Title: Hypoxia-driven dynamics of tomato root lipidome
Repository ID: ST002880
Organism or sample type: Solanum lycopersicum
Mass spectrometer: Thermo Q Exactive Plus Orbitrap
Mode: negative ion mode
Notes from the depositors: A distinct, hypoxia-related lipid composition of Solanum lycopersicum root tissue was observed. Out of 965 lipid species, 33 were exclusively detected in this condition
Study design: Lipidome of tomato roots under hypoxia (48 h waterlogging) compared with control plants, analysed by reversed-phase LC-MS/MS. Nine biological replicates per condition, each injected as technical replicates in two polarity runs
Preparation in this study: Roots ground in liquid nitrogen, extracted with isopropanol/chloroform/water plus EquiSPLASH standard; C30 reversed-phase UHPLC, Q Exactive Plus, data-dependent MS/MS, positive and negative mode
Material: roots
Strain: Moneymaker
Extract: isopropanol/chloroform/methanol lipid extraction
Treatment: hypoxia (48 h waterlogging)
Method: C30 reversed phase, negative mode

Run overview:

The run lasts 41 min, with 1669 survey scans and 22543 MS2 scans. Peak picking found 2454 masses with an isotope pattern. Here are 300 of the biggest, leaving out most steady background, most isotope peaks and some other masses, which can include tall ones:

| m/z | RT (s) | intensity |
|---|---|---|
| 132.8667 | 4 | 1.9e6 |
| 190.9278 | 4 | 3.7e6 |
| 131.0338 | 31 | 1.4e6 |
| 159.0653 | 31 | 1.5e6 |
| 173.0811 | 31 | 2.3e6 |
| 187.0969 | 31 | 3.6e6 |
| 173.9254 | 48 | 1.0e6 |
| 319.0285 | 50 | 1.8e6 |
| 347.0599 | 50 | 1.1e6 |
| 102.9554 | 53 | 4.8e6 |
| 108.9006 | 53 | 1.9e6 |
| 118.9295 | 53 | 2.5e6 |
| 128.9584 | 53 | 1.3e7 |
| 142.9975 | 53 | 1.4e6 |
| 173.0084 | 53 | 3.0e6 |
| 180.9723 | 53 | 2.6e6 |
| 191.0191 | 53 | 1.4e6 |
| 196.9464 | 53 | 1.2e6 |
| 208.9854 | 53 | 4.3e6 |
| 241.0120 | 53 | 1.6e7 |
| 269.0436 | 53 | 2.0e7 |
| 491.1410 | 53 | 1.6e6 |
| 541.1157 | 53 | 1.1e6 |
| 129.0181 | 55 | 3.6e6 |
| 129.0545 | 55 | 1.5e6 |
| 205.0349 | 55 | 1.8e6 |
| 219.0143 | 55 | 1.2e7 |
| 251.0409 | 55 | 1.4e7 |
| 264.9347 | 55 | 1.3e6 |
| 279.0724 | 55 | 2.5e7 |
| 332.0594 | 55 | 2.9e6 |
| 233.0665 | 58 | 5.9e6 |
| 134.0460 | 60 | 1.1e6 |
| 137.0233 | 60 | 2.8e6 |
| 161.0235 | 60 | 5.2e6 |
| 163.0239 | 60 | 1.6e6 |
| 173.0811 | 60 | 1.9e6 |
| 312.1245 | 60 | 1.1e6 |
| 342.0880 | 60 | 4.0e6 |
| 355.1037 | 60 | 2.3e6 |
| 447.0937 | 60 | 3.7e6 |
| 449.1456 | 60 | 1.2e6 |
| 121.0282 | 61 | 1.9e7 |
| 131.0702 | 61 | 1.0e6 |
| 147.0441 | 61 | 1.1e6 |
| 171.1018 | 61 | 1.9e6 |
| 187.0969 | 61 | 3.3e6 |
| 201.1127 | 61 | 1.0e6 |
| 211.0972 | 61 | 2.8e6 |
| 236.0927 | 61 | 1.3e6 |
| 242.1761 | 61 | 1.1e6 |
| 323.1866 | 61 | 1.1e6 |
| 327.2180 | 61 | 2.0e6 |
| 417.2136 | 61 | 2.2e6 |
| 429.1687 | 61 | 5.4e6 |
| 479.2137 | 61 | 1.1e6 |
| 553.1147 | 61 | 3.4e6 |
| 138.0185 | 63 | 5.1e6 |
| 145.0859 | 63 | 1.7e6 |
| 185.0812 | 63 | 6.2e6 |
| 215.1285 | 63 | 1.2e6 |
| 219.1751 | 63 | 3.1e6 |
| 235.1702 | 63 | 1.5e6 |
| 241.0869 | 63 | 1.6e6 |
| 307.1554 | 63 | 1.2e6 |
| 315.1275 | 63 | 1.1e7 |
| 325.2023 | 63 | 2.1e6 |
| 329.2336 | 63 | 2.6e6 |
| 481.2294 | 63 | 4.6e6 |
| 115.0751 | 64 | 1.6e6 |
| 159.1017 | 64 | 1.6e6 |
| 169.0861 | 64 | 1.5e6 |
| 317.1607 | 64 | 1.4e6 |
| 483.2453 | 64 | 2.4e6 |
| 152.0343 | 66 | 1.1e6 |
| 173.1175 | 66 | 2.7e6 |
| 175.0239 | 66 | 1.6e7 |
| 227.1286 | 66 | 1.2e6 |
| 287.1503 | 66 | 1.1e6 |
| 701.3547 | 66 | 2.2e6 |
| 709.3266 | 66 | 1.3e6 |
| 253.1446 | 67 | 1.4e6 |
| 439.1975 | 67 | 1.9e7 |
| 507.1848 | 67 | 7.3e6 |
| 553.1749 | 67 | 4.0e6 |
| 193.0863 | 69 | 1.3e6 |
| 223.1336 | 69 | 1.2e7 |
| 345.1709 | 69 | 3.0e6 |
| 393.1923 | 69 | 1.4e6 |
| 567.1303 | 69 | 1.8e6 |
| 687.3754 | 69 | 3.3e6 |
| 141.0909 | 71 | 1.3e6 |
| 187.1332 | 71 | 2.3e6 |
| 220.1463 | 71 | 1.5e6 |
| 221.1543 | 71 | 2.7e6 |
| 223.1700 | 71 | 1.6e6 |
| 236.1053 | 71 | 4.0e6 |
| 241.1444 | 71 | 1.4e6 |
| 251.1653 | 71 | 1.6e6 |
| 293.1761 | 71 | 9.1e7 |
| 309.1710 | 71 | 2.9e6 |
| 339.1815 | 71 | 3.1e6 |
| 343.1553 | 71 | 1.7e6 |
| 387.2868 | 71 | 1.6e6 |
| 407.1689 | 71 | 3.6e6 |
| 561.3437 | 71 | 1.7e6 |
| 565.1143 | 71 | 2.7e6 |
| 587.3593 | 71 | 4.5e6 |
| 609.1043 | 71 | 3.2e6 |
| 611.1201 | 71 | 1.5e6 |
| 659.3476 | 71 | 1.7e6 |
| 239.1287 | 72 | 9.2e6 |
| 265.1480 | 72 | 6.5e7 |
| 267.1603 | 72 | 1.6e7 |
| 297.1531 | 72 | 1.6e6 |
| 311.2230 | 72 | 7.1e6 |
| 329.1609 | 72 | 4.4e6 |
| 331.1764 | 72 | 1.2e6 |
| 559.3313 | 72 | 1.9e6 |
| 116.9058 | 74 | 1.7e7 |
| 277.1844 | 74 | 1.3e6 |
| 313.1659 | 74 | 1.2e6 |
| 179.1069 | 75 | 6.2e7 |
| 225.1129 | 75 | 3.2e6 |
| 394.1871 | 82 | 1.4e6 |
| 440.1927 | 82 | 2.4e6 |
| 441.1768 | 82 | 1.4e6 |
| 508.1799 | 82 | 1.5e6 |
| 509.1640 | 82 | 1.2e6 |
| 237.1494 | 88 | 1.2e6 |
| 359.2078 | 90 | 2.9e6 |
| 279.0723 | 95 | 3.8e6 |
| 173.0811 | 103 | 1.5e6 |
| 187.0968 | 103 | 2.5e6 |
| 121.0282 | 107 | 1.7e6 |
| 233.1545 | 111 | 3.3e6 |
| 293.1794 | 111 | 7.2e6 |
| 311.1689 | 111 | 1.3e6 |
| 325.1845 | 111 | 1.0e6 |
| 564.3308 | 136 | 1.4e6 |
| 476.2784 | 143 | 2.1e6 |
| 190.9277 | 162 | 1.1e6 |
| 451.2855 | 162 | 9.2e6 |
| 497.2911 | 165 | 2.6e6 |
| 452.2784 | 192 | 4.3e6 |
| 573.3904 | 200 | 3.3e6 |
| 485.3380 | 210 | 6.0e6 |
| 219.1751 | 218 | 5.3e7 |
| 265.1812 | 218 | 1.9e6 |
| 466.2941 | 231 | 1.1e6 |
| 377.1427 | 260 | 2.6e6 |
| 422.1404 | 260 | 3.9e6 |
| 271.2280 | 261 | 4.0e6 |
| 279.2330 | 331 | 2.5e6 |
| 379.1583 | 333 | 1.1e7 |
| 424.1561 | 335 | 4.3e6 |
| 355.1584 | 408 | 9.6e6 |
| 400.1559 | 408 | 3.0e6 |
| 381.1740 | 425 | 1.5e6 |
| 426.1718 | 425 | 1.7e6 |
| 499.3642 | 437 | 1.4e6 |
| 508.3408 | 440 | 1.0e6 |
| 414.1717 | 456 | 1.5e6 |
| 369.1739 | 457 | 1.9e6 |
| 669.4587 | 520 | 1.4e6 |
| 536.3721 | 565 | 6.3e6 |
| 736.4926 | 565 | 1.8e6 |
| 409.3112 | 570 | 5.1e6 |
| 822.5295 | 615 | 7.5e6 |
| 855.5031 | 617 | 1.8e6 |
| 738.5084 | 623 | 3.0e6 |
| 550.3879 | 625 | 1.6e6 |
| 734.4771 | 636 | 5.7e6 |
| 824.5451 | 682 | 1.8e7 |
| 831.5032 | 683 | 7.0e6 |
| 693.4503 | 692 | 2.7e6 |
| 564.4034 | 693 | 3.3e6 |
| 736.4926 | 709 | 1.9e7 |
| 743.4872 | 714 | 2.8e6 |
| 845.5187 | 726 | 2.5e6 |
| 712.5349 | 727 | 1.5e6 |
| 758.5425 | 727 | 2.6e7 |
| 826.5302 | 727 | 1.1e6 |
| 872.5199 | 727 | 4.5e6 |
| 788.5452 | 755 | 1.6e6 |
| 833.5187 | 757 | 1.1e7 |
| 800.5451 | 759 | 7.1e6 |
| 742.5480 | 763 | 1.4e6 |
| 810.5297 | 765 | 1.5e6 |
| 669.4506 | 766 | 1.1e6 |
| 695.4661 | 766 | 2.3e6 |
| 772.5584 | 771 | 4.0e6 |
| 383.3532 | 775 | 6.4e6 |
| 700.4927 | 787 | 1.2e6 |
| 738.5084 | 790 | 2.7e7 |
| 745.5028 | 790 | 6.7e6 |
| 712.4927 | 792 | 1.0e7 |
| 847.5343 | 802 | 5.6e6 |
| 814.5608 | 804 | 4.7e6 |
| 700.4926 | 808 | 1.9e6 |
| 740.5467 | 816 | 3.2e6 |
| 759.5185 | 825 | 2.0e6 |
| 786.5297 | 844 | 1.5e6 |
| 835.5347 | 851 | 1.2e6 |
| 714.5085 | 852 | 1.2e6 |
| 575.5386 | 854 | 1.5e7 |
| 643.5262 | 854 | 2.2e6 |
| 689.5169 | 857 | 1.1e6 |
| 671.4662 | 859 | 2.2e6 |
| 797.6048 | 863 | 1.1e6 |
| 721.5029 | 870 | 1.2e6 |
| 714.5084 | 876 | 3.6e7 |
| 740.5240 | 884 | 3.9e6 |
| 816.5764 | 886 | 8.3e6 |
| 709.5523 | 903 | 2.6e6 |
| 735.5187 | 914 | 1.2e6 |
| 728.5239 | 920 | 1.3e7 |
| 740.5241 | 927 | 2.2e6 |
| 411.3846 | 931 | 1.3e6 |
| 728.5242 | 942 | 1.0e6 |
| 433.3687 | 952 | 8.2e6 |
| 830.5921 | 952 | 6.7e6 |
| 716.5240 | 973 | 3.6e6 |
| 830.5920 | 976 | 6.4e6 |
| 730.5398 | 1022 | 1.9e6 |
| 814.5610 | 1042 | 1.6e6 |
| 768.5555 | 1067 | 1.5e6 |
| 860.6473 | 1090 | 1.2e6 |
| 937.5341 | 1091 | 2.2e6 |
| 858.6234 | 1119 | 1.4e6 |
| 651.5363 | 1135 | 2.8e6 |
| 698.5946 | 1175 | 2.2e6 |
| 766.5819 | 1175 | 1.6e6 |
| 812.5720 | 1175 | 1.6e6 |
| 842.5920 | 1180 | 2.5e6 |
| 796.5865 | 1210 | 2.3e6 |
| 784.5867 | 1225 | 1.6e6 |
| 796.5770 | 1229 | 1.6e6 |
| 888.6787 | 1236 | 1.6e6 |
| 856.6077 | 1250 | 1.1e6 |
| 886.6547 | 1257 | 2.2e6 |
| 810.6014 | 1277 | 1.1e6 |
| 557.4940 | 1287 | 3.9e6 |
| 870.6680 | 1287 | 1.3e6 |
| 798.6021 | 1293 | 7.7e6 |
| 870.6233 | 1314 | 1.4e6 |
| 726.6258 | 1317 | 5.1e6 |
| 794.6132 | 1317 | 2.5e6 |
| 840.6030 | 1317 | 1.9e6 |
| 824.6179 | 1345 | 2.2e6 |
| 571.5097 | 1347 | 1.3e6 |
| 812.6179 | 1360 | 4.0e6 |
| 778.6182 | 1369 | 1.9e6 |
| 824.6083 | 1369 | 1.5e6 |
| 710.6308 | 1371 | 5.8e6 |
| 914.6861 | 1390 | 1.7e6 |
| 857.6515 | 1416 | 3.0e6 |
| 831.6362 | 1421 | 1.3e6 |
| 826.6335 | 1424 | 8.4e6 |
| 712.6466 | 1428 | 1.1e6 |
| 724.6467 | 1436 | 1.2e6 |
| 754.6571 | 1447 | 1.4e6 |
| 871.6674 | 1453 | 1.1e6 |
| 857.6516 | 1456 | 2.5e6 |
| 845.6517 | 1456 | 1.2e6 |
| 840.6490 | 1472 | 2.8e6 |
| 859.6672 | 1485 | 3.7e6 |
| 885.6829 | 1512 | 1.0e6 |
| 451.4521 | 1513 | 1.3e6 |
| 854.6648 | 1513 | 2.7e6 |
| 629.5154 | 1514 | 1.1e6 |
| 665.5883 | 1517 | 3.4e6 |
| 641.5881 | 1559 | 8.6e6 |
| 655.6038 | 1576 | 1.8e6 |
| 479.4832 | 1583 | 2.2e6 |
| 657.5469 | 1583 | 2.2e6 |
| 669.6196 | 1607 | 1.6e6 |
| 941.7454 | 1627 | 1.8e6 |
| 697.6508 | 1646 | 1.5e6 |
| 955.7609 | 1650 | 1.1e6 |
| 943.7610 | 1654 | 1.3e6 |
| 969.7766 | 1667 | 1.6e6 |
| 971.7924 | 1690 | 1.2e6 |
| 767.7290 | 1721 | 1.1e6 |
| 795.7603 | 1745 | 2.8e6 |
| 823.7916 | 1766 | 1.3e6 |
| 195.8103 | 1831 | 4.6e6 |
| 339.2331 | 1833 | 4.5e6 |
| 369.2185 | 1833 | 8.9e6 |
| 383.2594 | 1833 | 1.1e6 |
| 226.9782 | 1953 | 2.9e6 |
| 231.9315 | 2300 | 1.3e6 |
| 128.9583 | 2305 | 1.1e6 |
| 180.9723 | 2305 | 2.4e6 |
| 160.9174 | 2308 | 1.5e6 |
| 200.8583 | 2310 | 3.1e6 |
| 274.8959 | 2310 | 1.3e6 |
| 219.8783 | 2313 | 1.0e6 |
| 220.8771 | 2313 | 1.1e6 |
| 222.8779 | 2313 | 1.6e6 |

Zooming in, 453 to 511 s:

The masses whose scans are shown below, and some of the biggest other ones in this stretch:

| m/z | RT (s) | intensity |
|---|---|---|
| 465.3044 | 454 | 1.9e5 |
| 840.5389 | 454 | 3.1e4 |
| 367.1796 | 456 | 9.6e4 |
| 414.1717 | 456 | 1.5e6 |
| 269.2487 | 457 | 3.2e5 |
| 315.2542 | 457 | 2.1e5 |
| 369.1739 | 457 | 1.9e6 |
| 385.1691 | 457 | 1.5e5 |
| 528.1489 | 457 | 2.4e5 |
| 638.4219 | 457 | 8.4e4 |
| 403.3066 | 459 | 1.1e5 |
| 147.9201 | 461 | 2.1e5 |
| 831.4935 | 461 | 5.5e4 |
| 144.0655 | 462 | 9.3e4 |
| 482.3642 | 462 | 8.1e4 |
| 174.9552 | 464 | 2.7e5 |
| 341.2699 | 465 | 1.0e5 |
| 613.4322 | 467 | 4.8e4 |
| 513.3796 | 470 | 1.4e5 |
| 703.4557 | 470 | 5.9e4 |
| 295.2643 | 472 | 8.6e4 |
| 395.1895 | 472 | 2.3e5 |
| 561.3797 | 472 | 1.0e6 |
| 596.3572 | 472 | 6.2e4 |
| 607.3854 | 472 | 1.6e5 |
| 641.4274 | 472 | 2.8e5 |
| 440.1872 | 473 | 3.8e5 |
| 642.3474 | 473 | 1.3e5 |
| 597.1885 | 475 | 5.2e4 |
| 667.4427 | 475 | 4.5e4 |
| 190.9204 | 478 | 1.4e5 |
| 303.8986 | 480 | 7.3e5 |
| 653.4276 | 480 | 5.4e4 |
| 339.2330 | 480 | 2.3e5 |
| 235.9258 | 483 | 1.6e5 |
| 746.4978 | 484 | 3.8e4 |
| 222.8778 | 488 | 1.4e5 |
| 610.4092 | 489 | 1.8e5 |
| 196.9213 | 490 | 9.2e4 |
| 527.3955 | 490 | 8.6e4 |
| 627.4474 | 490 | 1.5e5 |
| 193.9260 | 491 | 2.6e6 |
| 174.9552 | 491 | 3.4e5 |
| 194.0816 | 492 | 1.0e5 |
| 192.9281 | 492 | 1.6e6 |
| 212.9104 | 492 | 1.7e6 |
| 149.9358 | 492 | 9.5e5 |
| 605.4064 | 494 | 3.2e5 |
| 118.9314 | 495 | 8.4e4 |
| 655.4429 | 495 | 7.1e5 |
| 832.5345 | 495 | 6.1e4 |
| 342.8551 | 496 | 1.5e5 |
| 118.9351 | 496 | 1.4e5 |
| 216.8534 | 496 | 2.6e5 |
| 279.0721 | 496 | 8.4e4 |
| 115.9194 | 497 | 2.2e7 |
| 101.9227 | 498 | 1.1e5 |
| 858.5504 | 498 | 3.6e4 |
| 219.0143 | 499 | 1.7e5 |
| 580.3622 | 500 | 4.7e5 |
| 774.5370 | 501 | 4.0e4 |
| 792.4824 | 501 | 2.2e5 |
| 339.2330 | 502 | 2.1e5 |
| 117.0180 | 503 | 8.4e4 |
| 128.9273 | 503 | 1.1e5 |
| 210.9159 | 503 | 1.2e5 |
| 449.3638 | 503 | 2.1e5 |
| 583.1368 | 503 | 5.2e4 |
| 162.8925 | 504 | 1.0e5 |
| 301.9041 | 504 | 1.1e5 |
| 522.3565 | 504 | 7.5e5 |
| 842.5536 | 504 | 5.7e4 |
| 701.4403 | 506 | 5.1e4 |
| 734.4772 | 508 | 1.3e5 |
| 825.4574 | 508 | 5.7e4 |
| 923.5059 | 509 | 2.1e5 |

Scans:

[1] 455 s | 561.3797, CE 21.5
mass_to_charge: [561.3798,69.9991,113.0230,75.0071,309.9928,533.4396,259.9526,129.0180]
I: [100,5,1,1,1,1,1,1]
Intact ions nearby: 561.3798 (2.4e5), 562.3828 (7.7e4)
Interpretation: Best ion formula, uncertain: C33H53O7-. A better scan would help confirm this.

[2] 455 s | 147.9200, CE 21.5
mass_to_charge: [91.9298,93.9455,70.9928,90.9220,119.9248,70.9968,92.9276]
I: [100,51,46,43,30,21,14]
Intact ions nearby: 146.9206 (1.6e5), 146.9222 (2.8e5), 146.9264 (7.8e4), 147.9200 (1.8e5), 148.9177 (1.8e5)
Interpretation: Reads as inorganic or metal-containing ion.

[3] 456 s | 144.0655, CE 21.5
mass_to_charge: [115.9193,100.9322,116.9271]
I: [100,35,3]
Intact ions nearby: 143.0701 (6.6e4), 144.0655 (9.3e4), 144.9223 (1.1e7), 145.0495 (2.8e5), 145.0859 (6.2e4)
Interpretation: Reads as inorganic or metal-containing ion.

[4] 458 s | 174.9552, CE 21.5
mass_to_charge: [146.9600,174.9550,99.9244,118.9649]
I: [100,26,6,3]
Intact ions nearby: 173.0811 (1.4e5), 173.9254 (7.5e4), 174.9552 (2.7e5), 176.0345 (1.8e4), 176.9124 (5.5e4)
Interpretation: Reads as inorganic or metal-containing ion.

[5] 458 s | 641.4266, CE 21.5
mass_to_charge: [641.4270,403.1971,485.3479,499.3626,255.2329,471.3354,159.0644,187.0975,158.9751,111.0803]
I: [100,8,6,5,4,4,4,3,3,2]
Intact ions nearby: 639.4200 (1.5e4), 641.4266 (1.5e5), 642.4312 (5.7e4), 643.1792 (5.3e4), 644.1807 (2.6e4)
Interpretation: Best ion formula, uncertain: C35H61O10-.
Fragment ions:
m/z 187.0975 C9H15O4-
m/z 255.2329 C16H31O2-
m/z 403.1971 C19H31O9-
m/z 485.3479 C27H49O7-
m/z 499.3626 C28H51O7-
m/z 641.4270 precursor

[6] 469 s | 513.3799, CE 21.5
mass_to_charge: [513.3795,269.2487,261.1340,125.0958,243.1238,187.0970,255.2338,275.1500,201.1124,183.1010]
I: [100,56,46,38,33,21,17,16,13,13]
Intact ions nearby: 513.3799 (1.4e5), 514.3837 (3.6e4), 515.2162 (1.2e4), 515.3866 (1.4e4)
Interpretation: Best ion formula, uncertain: C29H53O7-.
Fragment ions:
m/z 187.0970 C9H15O4-
m/z 201.1124 C10H17O4-
m/z 243.1238 C12H19O5-
m/z 255.2338 C16H31O2-
m/z 261.1340 C12H21O6-
m/z 269.2487 C17H33O2-
m/z 275.1500 C13H23O6-
m/z 513.3795 precursor

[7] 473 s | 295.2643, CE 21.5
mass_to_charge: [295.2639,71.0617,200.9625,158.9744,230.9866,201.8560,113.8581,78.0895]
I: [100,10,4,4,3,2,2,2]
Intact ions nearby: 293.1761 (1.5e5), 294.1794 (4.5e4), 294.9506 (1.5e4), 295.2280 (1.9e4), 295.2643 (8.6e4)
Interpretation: Best ion formula, uncertain: C19H35O2-.

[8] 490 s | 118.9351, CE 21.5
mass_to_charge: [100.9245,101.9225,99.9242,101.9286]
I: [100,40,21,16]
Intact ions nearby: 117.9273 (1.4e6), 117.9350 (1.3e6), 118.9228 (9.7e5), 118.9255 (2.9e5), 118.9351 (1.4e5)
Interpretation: Reads as inorganic or metal-containing ion. A better scan would help confirm this. The spectrum may be mixed.

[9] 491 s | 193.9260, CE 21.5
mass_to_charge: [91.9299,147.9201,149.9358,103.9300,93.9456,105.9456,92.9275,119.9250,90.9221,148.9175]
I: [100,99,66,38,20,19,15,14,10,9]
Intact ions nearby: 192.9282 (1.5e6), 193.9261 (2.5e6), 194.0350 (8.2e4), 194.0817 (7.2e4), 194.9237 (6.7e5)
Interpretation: Reads as inorganic or metal-containing ion.

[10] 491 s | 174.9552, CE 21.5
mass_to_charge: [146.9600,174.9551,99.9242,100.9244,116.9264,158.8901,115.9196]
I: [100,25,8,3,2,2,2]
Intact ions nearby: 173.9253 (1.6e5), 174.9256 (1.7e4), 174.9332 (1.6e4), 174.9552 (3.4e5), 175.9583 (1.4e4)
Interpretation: Reads as inorganic or metal-containing ion.

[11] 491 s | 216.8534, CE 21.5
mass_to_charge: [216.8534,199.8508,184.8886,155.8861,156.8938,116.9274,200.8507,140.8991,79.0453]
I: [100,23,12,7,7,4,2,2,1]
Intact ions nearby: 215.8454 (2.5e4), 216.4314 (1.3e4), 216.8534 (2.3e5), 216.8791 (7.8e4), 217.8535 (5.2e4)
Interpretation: Reads as inorganic or metal-containing ion.

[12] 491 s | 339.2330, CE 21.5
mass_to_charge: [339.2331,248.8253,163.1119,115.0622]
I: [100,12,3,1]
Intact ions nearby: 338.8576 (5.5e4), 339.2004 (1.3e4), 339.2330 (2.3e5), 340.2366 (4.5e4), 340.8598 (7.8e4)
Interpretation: Ion formula C23H31O2-; adduct and structure open. A better scan would help confirm this.

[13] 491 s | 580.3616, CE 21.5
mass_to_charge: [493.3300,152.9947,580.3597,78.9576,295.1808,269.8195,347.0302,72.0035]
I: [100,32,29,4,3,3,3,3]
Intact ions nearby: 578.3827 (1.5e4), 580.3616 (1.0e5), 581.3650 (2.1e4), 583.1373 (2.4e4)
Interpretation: Likely the lipid PS O-22:0 (C28H56NO9P, [M-H]-).
Fragment ions:
m/z 493.3300 C25H50O7P- (loss of C3H5NO2)
m/z 580.3597 precursor

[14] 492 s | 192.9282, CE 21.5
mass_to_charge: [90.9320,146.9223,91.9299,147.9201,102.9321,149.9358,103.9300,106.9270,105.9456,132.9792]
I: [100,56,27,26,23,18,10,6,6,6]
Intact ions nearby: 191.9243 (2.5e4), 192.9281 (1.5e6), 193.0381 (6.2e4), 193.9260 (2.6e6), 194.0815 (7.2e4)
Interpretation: Reads as inorganic or metal-containing ion.

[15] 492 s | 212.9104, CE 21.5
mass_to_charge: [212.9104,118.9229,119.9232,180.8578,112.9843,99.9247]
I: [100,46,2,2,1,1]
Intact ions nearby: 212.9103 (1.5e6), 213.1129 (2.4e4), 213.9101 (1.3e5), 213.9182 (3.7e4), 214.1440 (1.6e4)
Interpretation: Reads as inorganic or metal-containing ion.

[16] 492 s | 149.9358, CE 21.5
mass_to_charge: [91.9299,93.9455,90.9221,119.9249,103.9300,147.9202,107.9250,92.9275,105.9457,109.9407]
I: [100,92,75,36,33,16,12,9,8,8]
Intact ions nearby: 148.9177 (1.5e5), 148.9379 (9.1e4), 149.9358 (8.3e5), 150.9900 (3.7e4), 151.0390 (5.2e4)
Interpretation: Reads as inorganic or metal-containing ion.

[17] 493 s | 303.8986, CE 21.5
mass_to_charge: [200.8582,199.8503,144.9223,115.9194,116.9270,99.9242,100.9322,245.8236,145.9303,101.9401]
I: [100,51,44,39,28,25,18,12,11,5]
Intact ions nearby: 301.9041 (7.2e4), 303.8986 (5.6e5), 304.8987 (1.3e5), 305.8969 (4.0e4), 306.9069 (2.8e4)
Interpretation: Reads as inorganic or metal-containing ion.

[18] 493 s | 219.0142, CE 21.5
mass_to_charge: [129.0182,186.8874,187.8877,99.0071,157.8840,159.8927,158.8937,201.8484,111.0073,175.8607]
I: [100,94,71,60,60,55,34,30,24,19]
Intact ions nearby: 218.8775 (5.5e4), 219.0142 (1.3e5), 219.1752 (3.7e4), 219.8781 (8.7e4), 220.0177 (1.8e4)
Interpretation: Reads as inorganic or metal-containing ion.

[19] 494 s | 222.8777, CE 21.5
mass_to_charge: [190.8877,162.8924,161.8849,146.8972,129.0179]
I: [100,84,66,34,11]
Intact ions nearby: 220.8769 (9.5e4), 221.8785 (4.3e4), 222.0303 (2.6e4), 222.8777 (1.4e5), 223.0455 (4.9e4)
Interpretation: Reads as inorganic or metal-containing ion.

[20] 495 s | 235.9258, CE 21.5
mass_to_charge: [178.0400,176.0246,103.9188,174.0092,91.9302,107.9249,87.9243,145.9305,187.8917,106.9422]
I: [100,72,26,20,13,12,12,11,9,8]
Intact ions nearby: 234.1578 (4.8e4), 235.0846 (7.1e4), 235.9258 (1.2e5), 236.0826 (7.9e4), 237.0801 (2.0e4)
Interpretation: Reads as inorganic or metal-containing ion. A better scan would help confirm this.

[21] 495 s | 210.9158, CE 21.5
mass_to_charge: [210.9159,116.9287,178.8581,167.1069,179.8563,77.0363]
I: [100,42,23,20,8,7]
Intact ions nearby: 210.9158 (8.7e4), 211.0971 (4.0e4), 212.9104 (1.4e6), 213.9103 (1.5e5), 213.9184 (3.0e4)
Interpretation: Reads as inorganic or metal-containing ion.

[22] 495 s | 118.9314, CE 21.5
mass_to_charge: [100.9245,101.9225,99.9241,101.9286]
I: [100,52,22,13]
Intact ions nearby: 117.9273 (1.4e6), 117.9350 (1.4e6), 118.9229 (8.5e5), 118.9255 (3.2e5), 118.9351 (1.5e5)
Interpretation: Reads as inorganic or metal-containing ion. The spectrum may be mixed.

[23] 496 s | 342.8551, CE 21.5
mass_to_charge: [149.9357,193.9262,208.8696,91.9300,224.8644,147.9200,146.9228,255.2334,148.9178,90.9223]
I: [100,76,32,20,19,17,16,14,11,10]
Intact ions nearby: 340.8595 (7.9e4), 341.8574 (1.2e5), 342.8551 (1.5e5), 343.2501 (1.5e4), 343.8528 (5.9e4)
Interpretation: Reads as inorganic or metal-containing ion.

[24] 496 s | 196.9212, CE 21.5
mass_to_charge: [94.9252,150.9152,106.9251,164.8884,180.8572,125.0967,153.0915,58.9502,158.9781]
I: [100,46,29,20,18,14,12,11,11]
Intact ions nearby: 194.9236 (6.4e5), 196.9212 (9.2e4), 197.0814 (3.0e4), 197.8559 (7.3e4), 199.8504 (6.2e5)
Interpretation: Reads as inorganic or metal-containing ion.

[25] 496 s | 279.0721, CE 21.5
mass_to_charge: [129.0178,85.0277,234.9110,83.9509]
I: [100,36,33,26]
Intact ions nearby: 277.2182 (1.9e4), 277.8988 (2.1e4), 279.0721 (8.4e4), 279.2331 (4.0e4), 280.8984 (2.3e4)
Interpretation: Best ion formula, uncertain: C10H15O9-. A better scan would help confirm this.

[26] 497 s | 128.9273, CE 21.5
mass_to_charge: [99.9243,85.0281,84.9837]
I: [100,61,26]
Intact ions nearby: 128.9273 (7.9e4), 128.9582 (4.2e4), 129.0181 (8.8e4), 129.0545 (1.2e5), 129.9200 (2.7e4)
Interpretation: Reads as inorganic or metal-containing ion. A better scan would help confirm this. The spectrum may be mixed.

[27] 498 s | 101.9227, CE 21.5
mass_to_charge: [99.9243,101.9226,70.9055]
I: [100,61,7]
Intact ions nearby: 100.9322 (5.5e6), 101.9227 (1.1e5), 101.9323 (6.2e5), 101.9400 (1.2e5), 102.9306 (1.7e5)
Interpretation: Reads as inorganic or metal-containing ion. A better scan would help confirm this. The spectrum may be mixed.

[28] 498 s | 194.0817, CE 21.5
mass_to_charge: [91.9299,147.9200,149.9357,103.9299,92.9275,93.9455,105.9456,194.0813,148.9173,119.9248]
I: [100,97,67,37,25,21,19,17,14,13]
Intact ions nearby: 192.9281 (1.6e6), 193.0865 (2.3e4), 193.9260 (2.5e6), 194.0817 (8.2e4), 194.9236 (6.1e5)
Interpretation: Reads as inorganic or metal-containing ion. The spectrum may be mixed.

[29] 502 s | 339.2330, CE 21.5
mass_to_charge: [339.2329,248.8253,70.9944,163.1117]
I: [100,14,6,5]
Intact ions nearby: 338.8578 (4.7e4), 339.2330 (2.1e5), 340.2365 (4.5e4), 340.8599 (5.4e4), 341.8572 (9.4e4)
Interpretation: Best ion formula, uncertain: C23H31O2-.

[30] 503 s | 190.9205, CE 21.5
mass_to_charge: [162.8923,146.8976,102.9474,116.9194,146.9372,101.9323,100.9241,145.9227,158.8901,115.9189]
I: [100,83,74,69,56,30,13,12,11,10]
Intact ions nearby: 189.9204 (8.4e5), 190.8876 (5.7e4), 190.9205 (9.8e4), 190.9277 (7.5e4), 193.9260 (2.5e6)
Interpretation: Reads as inorganic or metal-containing ion. The spectrum may be mixed.

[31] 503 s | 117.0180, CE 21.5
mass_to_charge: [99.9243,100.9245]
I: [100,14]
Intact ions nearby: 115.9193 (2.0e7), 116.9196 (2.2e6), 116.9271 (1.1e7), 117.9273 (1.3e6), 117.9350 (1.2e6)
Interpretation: Reads as inorganic or metal-containing ion. A better scan would help confirm this. The spectrum may be mixed.

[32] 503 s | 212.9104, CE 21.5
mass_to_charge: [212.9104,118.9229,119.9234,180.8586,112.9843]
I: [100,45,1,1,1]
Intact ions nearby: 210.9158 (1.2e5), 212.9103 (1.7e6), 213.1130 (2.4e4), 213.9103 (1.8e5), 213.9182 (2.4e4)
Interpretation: Reads as inorganic or metal-containing ion.

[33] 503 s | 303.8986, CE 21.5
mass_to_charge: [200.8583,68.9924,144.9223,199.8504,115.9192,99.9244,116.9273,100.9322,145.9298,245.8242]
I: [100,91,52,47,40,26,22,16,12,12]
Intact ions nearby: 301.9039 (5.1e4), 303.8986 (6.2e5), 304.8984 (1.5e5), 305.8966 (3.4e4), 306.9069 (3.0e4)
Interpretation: Reads as inorganic or metal-containing ion.

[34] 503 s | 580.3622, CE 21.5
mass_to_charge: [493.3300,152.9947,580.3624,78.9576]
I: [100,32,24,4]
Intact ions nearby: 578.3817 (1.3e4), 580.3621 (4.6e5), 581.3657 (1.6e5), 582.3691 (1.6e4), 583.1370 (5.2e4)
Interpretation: Likely the lipid PS O-22:0 (C28H56NO9P, [M-H]-).
Fragment ions:
m/z 493.3300 C25H50O7P- (loss of C3H5NO2)
m/z 580.3624 precursor

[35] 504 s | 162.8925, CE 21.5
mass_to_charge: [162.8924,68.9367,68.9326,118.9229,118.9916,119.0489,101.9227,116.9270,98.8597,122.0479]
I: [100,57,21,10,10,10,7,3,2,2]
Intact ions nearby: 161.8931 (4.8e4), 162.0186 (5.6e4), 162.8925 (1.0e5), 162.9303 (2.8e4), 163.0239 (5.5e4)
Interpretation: Reads as inorganic or metal-containing ion. The spectrum may be mixed.

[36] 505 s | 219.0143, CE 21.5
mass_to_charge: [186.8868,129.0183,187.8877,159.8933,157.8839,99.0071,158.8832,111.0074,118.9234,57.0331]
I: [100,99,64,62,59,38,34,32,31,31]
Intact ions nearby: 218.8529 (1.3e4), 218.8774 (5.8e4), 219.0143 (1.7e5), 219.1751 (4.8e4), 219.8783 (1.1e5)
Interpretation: Reads as inorganic or metal-containing ion.

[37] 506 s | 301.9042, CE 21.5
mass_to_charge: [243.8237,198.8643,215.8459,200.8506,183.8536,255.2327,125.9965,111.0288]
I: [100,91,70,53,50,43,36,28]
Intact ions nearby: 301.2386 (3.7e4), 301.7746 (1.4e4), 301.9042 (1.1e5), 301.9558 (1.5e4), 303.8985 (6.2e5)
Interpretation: Reads as inorganic or metal-containing ion.

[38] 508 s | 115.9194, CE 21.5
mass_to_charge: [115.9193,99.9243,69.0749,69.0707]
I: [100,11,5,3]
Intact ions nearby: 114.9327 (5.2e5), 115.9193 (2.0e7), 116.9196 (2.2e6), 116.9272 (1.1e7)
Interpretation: Reads as inorganic or metal-containing ion. A better scan would help confirm this.

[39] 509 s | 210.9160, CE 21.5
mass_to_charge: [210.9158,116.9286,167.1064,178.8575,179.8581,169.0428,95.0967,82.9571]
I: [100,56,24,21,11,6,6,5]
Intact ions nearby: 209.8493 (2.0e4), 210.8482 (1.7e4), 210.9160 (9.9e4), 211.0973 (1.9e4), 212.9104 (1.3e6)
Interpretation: Reads as inorganic or metal-containing ion.

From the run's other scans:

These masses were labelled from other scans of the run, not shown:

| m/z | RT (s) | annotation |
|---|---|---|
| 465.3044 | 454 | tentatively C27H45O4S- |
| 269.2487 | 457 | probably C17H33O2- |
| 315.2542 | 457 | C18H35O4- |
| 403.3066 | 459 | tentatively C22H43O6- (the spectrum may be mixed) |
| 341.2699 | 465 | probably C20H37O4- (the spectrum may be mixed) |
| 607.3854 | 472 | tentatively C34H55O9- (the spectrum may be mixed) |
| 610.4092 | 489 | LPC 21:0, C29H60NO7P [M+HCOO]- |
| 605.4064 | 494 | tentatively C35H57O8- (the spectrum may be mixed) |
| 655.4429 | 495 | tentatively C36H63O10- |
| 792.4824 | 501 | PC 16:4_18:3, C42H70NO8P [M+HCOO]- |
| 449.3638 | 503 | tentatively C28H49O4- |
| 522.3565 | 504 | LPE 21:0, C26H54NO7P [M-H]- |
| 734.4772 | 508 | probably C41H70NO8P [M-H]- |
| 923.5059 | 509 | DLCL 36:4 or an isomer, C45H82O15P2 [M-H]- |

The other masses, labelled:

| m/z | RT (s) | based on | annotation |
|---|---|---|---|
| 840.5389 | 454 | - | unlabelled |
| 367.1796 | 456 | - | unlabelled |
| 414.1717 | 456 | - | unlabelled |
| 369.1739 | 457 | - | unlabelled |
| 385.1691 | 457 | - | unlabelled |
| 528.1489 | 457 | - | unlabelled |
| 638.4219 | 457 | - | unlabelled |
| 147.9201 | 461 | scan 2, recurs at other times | probably an inorganic or metal-containing ion (perhaps background, or a peak's tail) |
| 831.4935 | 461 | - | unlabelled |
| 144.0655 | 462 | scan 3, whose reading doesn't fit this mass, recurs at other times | unlabelled (perhaps background, or a peak's tail) |
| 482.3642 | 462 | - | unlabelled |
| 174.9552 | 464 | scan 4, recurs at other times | probably an inorganic or metal-containing ion (perhaps background, or a peak's tail) |
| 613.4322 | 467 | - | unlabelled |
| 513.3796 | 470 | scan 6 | tentatively C29H53O7- |
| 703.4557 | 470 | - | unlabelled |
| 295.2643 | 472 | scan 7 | tentatively C19H35O2- |
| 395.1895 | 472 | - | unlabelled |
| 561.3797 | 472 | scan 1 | tentatively C33H53O7- |
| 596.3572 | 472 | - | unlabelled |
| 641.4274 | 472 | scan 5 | tentatively C35H61O10- |
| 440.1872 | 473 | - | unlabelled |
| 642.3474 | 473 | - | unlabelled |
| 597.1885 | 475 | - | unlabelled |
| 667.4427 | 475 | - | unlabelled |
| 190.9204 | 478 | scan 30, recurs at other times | probably an inorganic or metal-containing ion (perhaps background, or a peak's tail) |
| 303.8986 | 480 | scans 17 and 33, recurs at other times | probably an inorganic or metal-containing ion (perhaps background, or a peak's tail) |
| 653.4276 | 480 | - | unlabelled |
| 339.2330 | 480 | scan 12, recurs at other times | probably C23H31O2- (perhaps background, or a peak's tail) |
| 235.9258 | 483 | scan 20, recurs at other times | probably an inorganic or metal-containing ion (perhaps background, or a peak's tail) |
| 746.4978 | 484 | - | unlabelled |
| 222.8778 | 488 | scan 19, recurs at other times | probably an inorganic or metal-containing ion (perhaps background, or a peak's tail) |
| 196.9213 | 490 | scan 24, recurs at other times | probably an inorganic or metal-containing ion (perhaps background, or a peak's tail) |
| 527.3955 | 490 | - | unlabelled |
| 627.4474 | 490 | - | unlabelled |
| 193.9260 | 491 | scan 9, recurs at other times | probably an inorganic or metal-containing ion (perhaps background, or a peak's tail) |
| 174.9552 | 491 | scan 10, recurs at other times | probably an inorganic or metal-containing ion (perhaps background, or a peak's tail) |
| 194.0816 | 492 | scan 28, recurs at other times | probably an inorganic or metal-containing ion (perhaps background, or a peak's tail) |
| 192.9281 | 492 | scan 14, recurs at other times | probably an inorganic or metal-containing ion (perhaps background, or a peak's tail) |
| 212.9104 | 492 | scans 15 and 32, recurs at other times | probably an inorganic or metal-containing ion (perhaps background, or a peak's tail) |
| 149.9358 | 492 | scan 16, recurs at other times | probably an inorganic or metal-containing ion (perhaps background, or a peak's tail) |
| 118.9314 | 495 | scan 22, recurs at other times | probably an inorganic or metal-containing ion (perhaps background, or a peak's tail) |
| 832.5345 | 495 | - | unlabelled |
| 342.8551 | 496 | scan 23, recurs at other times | probably an inorganic or metal-containing ion (perhaps background, or a peak's tail) |
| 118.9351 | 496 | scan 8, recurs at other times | probably an inorganic or metal-containing ion (perhaps background, or a peak's tail) |
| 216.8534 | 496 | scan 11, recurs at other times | probably an inorganic or metal-containing ion (perhaps background, or a peak's tail) |
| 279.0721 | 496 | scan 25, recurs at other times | tentatively C10H15O9- (perhaps background, or a peak's tail) |
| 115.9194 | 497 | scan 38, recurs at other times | probably an inorganic or metal-containing ion (perhaps background, or a peak's tail) |
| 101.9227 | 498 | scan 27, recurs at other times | probably an inorganic or metal-containing ion (perhaps background, or a peak's tail) |
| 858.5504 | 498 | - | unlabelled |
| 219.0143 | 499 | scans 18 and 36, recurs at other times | probably an inorganic or metal-containing ion (perhaps background, or a peak's tail) |
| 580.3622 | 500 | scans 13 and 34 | likely PS O-22:0, C28H56NO9P [M-H]- |
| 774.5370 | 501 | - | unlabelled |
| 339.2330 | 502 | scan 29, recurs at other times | tentatively C23H31O2- (perhaps background, or a peak's tail) |
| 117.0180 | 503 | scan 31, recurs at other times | probably an inorganic or metal-containing ion (perhaps background, or a peak's tail) |
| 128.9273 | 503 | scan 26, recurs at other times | probably an inorganic or metal-containing ion (perhaps background, or a peak's tail) |
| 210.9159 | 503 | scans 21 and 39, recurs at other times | probably an inorganic or metal-containing ion (perhaps background, or a peak's tail) |
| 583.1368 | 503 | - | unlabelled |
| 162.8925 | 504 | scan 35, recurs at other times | probably an inorganic or metal-containing ion (perhaps background, or a peak's tail) |
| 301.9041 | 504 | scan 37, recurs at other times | probably an inorganic or metal-containing ion (perhaps background, or a peak's tail) |
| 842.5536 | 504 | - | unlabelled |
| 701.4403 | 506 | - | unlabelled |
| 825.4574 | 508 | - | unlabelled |